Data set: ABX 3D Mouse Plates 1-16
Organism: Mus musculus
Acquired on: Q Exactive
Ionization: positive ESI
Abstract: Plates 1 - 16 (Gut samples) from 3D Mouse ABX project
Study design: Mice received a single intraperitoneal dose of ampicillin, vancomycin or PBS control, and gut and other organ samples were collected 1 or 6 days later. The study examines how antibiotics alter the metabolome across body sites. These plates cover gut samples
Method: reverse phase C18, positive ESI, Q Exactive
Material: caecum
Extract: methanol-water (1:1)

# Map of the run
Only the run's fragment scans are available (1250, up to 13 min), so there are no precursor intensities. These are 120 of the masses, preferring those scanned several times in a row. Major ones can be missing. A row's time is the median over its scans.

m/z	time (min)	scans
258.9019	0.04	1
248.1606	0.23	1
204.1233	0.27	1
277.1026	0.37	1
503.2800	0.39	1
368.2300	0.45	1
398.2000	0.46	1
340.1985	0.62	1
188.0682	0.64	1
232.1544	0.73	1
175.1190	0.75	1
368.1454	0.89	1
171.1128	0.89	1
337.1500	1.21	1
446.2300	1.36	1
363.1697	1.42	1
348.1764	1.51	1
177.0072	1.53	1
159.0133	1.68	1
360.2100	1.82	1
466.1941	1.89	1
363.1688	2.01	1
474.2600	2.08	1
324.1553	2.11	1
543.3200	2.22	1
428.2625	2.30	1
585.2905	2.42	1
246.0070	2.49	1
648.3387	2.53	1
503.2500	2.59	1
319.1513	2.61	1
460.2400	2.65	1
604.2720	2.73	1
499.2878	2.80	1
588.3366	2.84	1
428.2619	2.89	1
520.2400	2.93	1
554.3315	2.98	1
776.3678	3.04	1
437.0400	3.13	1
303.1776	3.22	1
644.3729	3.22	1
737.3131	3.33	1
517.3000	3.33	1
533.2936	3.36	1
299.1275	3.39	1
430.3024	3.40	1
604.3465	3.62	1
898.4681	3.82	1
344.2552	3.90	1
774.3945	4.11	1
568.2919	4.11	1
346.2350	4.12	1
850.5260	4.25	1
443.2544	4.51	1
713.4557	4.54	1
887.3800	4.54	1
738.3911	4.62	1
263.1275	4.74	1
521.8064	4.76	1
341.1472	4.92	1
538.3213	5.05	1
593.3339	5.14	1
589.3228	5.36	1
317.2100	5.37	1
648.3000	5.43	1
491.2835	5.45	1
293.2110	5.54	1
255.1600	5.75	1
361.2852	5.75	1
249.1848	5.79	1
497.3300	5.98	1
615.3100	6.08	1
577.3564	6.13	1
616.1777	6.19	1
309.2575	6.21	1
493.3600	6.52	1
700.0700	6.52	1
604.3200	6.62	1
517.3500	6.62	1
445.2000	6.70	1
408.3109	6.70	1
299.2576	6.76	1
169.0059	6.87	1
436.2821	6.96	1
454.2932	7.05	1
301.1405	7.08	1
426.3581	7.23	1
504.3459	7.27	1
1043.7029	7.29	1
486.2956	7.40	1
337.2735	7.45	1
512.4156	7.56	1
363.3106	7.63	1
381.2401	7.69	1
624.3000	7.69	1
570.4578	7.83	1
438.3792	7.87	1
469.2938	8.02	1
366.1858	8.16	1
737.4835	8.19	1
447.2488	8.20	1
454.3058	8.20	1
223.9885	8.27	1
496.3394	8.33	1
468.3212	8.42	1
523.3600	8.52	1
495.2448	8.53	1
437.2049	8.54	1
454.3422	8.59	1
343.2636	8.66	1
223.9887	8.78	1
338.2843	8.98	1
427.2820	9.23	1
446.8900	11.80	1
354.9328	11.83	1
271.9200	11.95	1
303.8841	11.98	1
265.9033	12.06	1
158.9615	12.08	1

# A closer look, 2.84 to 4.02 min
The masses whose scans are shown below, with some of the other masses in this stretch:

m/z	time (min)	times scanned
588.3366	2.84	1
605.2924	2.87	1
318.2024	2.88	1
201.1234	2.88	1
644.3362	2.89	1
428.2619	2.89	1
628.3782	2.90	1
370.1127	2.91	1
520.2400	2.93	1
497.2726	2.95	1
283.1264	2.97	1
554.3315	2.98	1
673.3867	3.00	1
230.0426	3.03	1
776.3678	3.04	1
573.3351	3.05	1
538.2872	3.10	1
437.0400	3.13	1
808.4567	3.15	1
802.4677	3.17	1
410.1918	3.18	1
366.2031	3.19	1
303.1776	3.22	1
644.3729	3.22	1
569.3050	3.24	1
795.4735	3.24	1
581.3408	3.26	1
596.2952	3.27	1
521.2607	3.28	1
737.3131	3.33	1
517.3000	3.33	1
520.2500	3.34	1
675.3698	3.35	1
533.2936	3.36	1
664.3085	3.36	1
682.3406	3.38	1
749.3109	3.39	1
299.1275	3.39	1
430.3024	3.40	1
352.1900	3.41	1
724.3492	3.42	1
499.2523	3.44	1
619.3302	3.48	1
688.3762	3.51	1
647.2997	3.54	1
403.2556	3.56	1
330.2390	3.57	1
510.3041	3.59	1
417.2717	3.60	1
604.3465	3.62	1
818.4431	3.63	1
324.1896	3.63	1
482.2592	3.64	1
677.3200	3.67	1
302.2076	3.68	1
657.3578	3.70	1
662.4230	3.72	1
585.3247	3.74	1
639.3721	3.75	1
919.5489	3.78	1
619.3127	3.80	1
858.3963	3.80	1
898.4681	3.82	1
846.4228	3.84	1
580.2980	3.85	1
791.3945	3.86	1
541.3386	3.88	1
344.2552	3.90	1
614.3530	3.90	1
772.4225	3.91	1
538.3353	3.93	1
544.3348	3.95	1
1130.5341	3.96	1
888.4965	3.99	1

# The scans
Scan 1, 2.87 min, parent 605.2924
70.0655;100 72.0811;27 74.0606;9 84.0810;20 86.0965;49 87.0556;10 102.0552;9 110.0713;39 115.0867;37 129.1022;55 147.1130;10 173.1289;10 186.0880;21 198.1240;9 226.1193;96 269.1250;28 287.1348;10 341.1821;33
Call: Ion C28H41N6O9+, likely [M+H]+ of C28H40N6O9; structure open. Class: Polypeptides.
Ranked candidates for C28H40N6O9 [M+H]+:
CC(O)C(N)C(=O)NC(Cc1ccc(O)cc1)C(=O)N1CCCC1C(=O)NC(CCC(N)=O)C(=O)N1CCCC1C(=O)O (in silico): 0.08
CC(O)C(NC(=O)C(N)Cc1ccc(O)cc1)C(=O)N1CCCC1C(=O)NC(CCC(N)=O)C(=O)N1CCCC1C(=O)O (in silico): 0.04
none of these: 0.88

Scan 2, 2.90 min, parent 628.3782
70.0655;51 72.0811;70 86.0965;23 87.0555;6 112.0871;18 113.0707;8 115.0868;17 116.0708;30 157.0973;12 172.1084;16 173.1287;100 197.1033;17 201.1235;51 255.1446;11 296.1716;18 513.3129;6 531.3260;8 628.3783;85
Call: Ion C27H50N9O8+, likely [M+H]+ of C27H49N9O8; structure open.

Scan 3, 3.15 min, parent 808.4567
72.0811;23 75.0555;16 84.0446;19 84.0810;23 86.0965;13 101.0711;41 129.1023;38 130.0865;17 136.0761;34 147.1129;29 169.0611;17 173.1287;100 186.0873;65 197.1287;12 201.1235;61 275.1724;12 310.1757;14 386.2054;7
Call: Ion C37H62N9O11+, likely [M+H]+ of C37H61N9O11; structure open.

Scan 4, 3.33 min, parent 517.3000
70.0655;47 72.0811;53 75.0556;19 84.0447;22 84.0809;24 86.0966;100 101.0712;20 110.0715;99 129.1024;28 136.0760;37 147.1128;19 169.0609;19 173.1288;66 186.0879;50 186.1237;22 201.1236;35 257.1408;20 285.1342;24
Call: Ion C22H41N6O8+, likely [M+H]+ of C22H40N6O8; structure open.

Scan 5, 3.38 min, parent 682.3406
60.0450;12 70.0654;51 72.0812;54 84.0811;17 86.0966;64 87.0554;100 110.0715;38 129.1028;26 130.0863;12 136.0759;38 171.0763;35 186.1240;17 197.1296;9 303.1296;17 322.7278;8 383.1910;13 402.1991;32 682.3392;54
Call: Ion C28H49N7NaO11+, likely [M+Na]+ of C28H49N7O11; structure open. This ion alone may not settle the call.

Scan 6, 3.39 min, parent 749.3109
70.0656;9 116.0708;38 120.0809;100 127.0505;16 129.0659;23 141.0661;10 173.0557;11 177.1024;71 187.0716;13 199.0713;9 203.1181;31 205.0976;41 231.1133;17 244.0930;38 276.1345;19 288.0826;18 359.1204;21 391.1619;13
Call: Ion formula probably C32H45N8O13+.

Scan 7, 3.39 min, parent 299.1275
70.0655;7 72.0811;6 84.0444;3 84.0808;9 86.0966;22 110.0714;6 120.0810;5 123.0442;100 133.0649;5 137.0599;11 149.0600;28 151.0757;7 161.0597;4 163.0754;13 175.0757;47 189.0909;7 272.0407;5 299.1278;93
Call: Small ions: 137.0599 C8H9O2+, 123.0442 C7H7O2+, 86.0966 C5H12N+, 84.0808 C5H10N+, 70.0655 C4H8N+. Commonly read as 86.0966 (leucine or isoleucine immonium), though other structures fit.

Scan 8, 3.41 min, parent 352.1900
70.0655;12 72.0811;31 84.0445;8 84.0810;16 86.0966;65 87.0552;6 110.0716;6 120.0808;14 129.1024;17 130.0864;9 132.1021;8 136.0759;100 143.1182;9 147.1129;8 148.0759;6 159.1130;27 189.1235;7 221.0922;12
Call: Ranked ion formulas (unconfirmed): C14H30N3O5S+, score 0.53. If right, neutral C14H29N3O5S, [M+H]+. Small ions: 159.1130 C7H15N2O2+, 136.0759 C8H10NO+, 86.0966 C5H12N+, 84.0810 C5H10N+, 72.0811 C4H10N+. Commonly read as 136.0759 (tyrosine immonium), 86.0966 (leucine or isoleucine immonium), 84.0810 (lysine or pipecolate immonium), though other structures fit.

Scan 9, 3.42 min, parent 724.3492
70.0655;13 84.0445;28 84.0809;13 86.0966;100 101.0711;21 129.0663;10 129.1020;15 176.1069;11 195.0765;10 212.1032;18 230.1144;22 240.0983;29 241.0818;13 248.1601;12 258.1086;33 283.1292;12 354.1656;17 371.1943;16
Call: Ranked ion formulas (unconfirmed): C31H54N3O16+, score 0.75. If right, neutral C31H53N3O16, [M+H]+. Small ions: 101.0711 C4H9N2O+, 86.0966 C5H12N+, 84.0809 C5H10N+, 84.0445 C4H6NO+, 70.0655 C4H8N+. Commonly read as 86.0966 (leucine or isoleucine immonium), 84.0445 (glutamate or glutamine fragment), though other structures fit.

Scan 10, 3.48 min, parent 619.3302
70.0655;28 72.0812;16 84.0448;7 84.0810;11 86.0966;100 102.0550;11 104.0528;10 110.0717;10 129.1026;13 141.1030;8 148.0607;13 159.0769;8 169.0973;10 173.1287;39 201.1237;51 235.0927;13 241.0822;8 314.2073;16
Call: Ranked ion formulas (unconfirmed): C26H47N6O11+, score 0.45. Small ions: 173.1287 C8H17N2O2+, 148.0607 C5H10NO4+, 86.0966 C5H12N+, 72.0812 C4H10N+, 70.0655 C4H8N+. Commonly read as 86.0966 (leucine or isoleucine immonium), 70.0655 (proline immonium), though other structures fit.

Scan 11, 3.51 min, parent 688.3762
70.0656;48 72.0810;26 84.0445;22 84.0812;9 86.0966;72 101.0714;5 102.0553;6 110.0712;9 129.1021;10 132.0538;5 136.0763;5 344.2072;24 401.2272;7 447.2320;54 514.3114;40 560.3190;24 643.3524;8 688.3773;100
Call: Ion C30H51N9NaO8+, likely [M+Na]+ of C30H51N9O8; structure open. This ion alone may not settle the call.

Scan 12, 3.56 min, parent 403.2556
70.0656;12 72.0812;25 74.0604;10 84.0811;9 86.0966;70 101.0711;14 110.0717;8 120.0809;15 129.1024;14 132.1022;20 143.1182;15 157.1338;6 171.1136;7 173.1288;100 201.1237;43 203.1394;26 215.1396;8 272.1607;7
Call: Ion C18H35N4O6+, likely [M+H]+ of C18H34N4O6; structure open.

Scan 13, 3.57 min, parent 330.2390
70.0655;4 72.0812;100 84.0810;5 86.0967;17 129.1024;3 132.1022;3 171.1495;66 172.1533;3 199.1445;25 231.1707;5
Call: Ion C16H32N3O4+, likely [M+H]+ of C16H31N3O4; structure open.
Ranked candidates for C16H31N3O4 [M+H]+:
Val-Val-Leu, CC(C)CC(NC(=O)C(NC(=O)C(N)C(C)C)C(C)C)C(=O)O: 0.29
Val-Val-Ile, CCC(C)C(NC(=O)C(NC(=O)C(N)C(C)C)C(C)C)C(=O)O: 0.18
none of these: 0.53

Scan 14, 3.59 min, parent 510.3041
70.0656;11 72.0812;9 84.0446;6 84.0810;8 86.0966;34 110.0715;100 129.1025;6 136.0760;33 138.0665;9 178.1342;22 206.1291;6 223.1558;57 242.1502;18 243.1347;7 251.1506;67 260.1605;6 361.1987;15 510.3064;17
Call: Ion C23H40N7O6+, likely [M+H]+ of C23H39N7O6; structure open.

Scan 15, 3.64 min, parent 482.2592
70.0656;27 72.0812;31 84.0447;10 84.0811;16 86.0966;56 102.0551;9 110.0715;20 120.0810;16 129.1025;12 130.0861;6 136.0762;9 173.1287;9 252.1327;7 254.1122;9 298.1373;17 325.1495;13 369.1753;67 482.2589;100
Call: Small ions: 110.0715 C5H8N3+, 86.0966 C5H12N+, 84.0811 C5H10N+, 72.0812 C4H10N+, 70.0656 C4H8N+. Commonly read as 110.0715 (histidine immonium), 86.0966 (leucine or isoleucine immonium), 84.0811 (lysine or pipecolate immonium), though other structures fit.

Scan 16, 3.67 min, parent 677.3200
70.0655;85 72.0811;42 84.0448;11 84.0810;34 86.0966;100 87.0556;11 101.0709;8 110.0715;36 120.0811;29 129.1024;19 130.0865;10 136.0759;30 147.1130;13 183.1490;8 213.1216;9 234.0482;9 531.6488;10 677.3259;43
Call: Small ions: 110.0715 C5H8N3+, 86.0966 C5H12N+, 84.0810 C5H10N+, 72.0811 C4H10N+, 70.0655 C4H8N+. Commonly read as 110.0715 (histidine immonium), 86.0966 (leucine or isoleucine immonium), 84.0810 (lysine or pipecolate immonium), though other structures fit.

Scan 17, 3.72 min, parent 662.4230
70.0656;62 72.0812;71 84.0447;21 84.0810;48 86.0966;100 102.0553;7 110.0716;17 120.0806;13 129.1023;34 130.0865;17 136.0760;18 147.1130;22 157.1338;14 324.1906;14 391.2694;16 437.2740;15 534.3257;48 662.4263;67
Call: Small ions: 147.1130 C6H15N2O2+, 86.0966 C5H12N+, 84.0810 C5H10N+, 72.0812 C4H10N+, 70.0656 C4H8N+. Commonly read as 86.0966 (leucine or isoleucine immonium), 84.0810 (lysine or pipecolate immonium), 70.0656 (proline immonium), though other structures fit.

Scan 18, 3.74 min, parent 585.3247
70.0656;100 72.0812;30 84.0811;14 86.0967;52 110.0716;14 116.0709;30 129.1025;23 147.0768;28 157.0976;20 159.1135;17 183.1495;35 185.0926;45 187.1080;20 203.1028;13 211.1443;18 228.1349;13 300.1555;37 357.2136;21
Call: Ion C26H45N6O9+, likely [M+H]+ of C26H44N6O9; structure open. Class: Polypeptides.

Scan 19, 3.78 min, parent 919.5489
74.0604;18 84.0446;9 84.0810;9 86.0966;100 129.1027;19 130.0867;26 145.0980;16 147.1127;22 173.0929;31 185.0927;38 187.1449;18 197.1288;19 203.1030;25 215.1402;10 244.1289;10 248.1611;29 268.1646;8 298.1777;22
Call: Small ions: 173.0929 C7H13N2O3+, 147.1127 C6H15N2O2+, 130.0867 C6H12NO2+, 86.0966 C5H12N+, 74.0604 C3H8NO+. Commonly read as 86.0966 (leucine or isoleucine immonium), though other structures fit.

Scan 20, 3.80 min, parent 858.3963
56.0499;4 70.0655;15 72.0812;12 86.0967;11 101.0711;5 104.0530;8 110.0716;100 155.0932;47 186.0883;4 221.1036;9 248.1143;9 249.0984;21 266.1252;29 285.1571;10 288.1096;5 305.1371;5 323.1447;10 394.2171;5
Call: Ion formula probably C35H60N11O10S2+.

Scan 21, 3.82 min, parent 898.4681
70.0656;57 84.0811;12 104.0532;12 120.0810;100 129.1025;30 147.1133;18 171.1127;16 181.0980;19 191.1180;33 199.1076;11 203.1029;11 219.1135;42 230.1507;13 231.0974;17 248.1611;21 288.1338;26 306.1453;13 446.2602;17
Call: Ion formula probably C43H64N9O12+. Class: Carboxylic acids and derivatives.

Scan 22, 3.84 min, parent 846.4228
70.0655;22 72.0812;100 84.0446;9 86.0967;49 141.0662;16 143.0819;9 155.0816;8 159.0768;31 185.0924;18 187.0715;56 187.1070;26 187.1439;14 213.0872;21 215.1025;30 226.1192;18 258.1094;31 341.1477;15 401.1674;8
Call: Small ions: 159.0768 C6H11N2O3+, 141.0662 C6H9N2O2+, 86.0967 C5H12N+, 72.0812 C4H10N+, 70.0655 C4H8N+. Commonly read as 86.0967 (leucine or isoleucine immonium), 70.0655 (proline immonium), though other structures fit.

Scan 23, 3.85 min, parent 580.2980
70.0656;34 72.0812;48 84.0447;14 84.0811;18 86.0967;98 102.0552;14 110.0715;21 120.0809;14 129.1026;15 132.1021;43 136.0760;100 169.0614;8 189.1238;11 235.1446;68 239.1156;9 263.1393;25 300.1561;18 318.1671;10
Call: Ranked ion formulas (unconfirmed): C27H42N5O9+, score 0.11. Small ions: 136.0760 C8H10NO+, 132.1021 C6H14NO2+, 86.0967 C5H12N+, 72.0812 C4H10N+, 70.0656 C4H8N+. Commonly read as 136.0760 (tyrosine immonium), 86.0967 (leucine or isoleucine immonium), 70.0656 (proline immonium), though other structures fit.

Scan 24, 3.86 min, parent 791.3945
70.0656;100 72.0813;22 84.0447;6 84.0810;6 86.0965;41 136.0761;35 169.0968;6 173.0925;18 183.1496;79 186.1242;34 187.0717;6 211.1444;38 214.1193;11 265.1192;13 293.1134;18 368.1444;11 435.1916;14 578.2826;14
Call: Ion C36H55N8O12+, likely [M+H]+ of C36H54N8O12; structure open. Class: Polypeptides.

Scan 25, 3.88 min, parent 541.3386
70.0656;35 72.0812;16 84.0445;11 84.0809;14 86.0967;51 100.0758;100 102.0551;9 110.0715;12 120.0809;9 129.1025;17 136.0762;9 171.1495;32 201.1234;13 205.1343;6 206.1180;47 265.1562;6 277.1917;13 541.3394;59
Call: Ranked ion formulas (unconfirmed): C30H45N4O5+, score 0.25. Small ions: 171.1495 C9H19N2O+, 100.0758 C5H10NO+, 86.0967 C5H12N+, 72.0812 C4H10N+, 70.0656 C4H8N+. Commonly read as 86.0967 (leucine or isoleucine immonium), 70.0656 (proline immonium), though other structures fit.

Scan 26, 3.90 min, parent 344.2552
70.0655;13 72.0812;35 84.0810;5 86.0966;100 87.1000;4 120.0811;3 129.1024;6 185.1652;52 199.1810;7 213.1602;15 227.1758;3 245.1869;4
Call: Ion C17H34N3O4+, likely [M+H]+ of C17H33N3O4; structure open. Class: Polypeptides.
Ranked candidates for C17H33N3O4 [M+H]+:
Val-Ile-Ile, CCC(C)C(NC(=O)C(NC(=O)C(N)C(C)C)C(C)CC)C(=O)O: 0.06
Val-Ile-Leu, CCC(C)C(NC(=O)C(N)C(C)C)C(=O)NC(CC(C)C)C(=O)O: 0.04
Val-Leu-Ile, CCC(C)C(NC(=O)C(CC(C)C)NC(=O)C(N)C(C)C)C(=O)O: 0.03
none of these: 0.87

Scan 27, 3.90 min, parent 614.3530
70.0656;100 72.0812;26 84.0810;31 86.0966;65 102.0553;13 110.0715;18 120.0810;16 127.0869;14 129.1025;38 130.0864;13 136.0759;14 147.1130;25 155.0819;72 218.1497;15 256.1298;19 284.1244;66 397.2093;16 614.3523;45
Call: Ion formula probably C27H48N7O9+.

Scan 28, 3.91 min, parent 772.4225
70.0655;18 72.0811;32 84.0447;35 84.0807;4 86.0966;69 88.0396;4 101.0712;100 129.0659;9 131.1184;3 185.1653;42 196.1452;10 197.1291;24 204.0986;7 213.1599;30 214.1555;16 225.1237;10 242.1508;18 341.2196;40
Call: Small ions: 101.0712 C4H9N2O+, 86.0966 C5H12N+, 84.0447 C4H6NO+, 72.0811 C4H10N+, 70.0655 C4H8N+. Commonly read as 86.0966 (leucine or isoleucine immonium), 84.0447 (glutamate or glutamine fragment), 70.0655 (proline immonium), though other structures fit.

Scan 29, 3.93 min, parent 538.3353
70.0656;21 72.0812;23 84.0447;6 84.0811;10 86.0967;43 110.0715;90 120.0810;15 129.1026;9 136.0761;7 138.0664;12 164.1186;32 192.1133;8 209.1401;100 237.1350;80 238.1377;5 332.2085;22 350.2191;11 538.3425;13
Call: Ion C25H44N7O6+, likely [M+H]+ of C25H43N7O6; structure open. Class: Polypeptides.

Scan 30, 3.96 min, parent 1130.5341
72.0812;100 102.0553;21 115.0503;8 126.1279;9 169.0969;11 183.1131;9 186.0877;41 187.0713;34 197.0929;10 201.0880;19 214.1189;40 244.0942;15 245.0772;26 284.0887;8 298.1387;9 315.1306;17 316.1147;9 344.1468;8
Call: Small ions: 169.0969 C8H13N2O2+, 126.1279 C8H16N+, 115.0503 C4H7N2O2+, 102.0553 C4H8NO2+, 72.0812 C4H10N+.

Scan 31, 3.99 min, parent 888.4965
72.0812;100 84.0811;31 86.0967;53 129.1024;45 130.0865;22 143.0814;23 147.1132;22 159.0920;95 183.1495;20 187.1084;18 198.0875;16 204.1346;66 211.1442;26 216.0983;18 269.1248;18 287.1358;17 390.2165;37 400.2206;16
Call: Ion formula probably C41H66N11O11+.

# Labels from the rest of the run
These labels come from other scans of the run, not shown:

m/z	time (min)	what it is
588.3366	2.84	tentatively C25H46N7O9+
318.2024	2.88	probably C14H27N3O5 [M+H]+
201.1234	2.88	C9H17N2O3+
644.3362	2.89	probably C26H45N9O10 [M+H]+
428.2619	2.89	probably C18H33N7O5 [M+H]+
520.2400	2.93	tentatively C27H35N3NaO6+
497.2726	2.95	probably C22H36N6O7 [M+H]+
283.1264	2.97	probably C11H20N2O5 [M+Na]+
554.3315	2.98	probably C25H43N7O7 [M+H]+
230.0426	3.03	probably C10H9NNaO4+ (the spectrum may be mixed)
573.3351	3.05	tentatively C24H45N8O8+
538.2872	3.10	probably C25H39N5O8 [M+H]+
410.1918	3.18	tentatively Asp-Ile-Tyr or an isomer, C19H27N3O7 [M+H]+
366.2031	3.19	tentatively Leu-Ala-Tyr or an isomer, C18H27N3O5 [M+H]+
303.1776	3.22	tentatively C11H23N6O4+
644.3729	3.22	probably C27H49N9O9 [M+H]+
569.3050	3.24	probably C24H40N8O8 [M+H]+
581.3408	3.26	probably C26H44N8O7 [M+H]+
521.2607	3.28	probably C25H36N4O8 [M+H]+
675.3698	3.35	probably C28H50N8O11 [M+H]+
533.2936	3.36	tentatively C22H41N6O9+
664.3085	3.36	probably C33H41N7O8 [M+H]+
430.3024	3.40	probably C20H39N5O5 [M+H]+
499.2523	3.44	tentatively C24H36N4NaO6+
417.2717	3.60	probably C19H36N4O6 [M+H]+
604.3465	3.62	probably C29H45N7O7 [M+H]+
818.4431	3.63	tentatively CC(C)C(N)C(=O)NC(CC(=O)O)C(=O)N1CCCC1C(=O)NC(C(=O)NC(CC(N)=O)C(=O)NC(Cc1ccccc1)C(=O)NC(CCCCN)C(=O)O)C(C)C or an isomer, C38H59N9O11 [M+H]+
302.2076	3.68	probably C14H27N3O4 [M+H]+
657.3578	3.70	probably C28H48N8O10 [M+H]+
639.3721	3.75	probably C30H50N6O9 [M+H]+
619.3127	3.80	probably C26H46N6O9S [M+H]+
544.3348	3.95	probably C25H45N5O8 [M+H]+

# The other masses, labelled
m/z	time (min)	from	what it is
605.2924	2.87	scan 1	probably C28H40N6O9 [M+H]+
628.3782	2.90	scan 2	probably C27H49N9O8 [M+H]+
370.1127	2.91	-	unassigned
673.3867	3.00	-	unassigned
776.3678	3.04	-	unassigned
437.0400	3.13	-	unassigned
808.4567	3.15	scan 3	probably C37H61N9O11 [M+H]+
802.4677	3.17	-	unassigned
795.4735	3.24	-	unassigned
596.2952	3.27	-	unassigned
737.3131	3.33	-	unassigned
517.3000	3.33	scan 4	probably C22H40N6O8 [M+H]+
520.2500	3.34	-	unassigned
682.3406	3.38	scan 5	probably C28H49N7O11 [M+Na]+
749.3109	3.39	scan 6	tentatively C32H45N8O13+
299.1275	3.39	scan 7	unassigned
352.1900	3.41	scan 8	unassigned
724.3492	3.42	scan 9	unassigned
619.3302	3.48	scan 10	unassigned
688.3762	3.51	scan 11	probably C30H51N9O8 [M+Na]+
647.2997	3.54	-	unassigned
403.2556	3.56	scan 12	probably C18H34N4O6 [M+H]+
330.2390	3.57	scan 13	probably C16H31N3O4 [M+H]+
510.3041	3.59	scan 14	probably C23H39N7O6 [M+H]+
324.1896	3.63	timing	probably [M+Na]+ of the molecule that gives 302.2076 (C14H27N3O4)
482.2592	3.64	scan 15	unassigned
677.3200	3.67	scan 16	unassigned
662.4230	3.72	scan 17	unassigned
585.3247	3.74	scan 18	probably C26H44N6O9 [M+H]+
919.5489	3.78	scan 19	unassigned
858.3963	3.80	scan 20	tentatively C35H60N11O10S2+
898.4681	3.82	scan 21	tentatively C43H64N9O12+
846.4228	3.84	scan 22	unassigned
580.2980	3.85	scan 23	unassigned
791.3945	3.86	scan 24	probably C36H54N8O12 [M+H]+
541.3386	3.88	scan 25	unassigned
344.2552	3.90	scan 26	probably C17H33N3O4 [M+H]+
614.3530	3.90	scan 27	tentatively C27H48N7O9+
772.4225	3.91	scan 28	unassigned
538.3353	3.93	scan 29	probably C25H43N7O6 [M+H]+
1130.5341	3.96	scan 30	unassigned
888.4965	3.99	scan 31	tentatively C41H66N11O11+

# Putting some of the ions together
- At 3.68 min, 2 masses probably come from one molecule, C14H27N3O4: 302.2076 [M+H]+ and 324.1896 [M+Na]+.